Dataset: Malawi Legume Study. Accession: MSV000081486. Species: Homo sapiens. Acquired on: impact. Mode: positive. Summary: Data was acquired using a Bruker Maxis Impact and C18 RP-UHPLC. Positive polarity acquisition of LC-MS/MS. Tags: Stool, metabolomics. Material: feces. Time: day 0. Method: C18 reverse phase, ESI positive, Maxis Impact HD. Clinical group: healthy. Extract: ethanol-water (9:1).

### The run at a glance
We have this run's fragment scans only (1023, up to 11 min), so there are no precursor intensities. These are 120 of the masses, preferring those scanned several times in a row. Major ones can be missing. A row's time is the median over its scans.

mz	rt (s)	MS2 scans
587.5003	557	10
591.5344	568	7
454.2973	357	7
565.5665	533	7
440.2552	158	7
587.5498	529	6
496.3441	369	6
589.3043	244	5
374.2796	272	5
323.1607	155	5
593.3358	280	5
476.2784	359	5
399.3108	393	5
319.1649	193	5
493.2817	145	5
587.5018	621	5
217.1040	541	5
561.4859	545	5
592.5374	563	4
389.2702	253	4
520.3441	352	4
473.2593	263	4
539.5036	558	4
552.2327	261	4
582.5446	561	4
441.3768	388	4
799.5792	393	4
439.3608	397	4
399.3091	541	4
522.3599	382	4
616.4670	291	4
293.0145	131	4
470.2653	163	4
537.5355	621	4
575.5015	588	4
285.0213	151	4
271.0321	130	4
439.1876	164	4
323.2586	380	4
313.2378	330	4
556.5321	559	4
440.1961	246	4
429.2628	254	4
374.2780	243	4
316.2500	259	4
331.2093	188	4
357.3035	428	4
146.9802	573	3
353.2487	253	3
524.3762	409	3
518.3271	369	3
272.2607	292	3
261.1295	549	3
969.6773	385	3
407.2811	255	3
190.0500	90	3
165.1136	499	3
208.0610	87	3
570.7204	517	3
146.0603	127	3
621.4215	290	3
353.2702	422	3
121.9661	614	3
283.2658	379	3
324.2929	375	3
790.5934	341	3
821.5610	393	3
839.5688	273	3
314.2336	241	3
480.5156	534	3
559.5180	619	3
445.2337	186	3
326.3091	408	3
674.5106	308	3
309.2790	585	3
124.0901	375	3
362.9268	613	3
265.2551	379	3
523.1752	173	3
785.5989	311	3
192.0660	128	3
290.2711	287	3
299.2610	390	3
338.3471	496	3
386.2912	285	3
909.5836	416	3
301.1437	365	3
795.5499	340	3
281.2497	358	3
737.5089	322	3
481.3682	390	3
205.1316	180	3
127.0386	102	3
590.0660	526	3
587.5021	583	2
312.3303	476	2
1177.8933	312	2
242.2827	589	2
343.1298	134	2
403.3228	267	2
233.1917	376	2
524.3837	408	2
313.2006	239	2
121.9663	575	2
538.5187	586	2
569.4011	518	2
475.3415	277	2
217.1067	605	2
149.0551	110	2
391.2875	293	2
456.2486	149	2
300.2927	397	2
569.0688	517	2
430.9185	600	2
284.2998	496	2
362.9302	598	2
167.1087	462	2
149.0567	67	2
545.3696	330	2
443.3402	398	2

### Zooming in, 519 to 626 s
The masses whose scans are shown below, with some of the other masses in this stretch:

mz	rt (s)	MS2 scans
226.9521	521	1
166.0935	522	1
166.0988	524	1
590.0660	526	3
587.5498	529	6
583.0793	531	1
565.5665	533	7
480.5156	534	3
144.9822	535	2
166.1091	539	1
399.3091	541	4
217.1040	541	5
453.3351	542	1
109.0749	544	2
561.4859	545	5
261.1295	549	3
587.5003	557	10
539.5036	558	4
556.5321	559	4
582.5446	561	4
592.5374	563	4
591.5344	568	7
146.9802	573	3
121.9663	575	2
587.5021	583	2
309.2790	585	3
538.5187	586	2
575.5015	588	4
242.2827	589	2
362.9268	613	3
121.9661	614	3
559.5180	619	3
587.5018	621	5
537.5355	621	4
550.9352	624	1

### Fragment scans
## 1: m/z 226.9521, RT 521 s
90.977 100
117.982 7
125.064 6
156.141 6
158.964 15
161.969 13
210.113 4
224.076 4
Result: Likely salt cluster ion. Confidence 0.80.

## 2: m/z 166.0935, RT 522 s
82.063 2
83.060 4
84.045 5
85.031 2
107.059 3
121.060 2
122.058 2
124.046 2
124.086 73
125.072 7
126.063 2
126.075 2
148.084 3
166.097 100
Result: Small ions: 83.060 C4H7N2+. Formula: undetermined. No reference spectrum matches.

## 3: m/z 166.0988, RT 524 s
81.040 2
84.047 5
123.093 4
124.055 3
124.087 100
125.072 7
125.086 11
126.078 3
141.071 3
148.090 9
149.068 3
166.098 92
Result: C8H12N3O+; most likely C8H11N3O as [M+H]+. No structure assigned. A better scan would help confirm this. Confidence 0.91.
Peaks: m/z 123.093 C7H11N2+ | m/z 124.087 C6H10N3+ | m/z 125.072 C6H9N2O+ | m/z 166.098 C8H12N3O+ (precursor)

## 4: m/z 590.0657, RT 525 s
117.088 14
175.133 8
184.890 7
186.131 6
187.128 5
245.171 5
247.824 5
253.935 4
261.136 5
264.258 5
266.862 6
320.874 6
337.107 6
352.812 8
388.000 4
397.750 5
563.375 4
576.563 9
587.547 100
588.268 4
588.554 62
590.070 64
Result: Likely inorganic or metal-containing ion. Confidence 0.80.

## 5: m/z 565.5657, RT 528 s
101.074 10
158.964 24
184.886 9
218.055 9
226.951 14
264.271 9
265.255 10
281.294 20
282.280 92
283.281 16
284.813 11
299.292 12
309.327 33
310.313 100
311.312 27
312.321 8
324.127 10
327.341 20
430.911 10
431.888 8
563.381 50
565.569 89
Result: Ion formula probably C36H73N2O2+. A better scan would help confirm this. Confidence 0.80.
Structure candidates for C36H72N2O2 [M+H]+, most likely first: 15% N-[2-(hexadecanoylamino)ethyl]octadecanamide, CCCCCCCCCCCCCCCCCC(=O)NCCNC(=O)CCCCCCCCCCCCCCC | 7% N-[4-(hexadecanoylamino)butyl]hexadecanamide, CCCCCCCCCCCCCCCC(=O)NCCCCNC(=O)CCCCCCCCCCCCCCC | 78% something else
Peaks: m/z 264.271 C18H34N+ | m/z 265.255 C18H33O+ | m/z 281.294 C18H37N2+ | m/z 282.280 C18H36NO+ | m/z 309.327 C20H41N2+ | m/z 310.313 C20H40NO+ | m/z 565.569 C36H73N2O2+ (precursor)

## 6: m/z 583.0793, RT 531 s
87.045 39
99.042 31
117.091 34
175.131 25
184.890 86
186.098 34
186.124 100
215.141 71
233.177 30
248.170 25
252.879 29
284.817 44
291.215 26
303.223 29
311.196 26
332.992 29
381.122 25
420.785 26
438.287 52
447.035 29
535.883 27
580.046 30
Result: Likely inorganic or metal-containing ion. A better scan would help confirm this. Confidence 0.70.

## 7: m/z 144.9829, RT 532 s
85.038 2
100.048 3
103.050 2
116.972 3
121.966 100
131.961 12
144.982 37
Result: Likely inorganic or metal-containing ion. Confidence 0.80.

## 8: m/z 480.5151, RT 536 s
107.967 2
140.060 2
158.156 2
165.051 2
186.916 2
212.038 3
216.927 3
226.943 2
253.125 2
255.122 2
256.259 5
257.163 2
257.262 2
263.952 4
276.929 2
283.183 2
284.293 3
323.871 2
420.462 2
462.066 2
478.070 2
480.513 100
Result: Ion formula probably C32H66NO+. A better scan would help confirm this.

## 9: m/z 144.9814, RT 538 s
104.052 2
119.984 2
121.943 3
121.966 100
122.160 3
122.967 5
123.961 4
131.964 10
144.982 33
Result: Likely inorganic or metal-containing ion. Confidence 0.80.

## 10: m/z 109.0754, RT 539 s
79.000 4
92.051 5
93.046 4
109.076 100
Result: C6H9N2+; most likely C6H8N2 as [M+H]+. No structure assigned.

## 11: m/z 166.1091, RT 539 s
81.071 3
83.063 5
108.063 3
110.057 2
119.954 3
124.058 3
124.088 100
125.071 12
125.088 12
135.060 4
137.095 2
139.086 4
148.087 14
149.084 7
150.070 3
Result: C7H12N5+; most likely C7H11N5 as [M+H]+. No structure assigned. A better scan would help confirm this. Confidence 0.80.
Structure candidates for C7H11N5 [M+H]+, most likely first: 17% 2-(4,6-dimethylpyrimidin-2-yl)guanidine, Cc1cc(C)nc(N=C(N)N)n1 | 6% 2-(2,6-dimethylpyrimidin-4-yl)guanidine, Cc1cc(N=C(N)N)nc(C)n1 | 77% something else
Peaks: m/z 124.088 C6H10N3+ | m/z 149.084 C7H9N4+

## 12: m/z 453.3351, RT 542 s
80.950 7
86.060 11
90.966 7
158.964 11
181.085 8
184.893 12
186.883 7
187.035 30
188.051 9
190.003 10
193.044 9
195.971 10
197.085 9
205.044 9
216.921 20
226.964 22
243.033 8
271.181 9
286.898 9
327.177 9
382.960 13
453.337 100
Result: Ion formula probably C30H45O3+. A better scan would help confirm this.

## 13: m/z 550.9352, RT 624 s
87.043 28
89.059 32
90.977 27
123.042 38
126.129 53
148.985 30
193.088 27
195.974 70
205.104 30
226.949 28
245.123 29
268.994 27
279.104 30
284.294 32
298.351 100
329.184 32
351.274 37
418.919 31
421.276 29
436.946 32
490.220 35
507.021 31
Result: Small ions: 89.059 C4H9O2+, 87.043 C4H7O2+. Often a marker: 89.059 (polyethylene glycol unit); isomers are possible. Formula: undetermined. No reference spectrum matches.

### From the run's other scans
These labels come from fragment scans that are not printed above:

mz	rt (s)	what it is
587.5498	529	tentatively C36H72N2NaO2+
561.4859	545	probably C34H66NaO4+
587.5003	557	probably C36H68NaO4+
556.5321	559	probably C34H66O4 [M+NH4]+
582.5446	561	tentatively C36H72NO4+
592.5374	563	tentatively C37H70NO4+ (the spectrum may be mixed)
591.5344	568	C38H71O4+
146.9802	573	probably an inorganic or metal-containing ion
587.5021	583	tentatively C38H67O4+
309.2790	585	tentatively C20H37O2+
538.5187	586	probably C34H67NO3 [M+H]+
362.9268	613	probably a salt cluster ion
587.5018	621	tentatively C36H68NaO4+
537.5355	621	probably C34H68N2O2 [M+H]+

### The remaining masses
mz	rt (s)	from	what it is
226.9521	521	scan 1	probably a salt cluster ion
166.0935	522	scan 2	no label
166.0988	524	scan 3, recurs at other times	probably C8H11N3O [M+H]+ (perhaps background, or a peak's tail)
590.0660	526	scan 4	probably an inorganic or metal-containing ion
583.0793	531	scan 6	probably an inorganic or metal-containing ion
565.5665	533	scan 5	tentatively C36H73N2O2+
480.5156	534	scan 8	tentatively C32H66NO+
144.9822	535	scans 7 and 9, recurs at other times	probably an inorganic or metal-containing ion (perhaps background, or a peak's tail)
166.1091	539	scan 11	probably C7H11N5 [M+H]+
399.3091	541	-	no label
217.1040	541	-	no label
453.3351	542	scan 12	tentatively C30H45O3+
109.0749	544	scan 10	probably C6H8N2 [M+H]+
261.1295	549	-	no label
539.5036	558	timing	probably [M+H]+ of the molecule that gives 556.5321 (C34H66O4)
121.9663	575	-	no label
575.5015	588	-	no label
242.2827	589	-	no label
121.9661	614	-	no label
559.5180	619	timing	probably [M+Na]+ of the molecule that gives 537.5355 (C34H68N2O2)
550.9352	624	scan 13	no label

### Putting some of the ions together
- At 559 s, 2 masses probably come from one molecule, C34H66O4: 556.5321 [M+NH4]+ and 539.5036 [M+H]+.
- At 621 s, 2 masses probably come from one molecule, C34H68N2O2: 537.5355 [M+H]+ and 559.5180 [M+Na]+.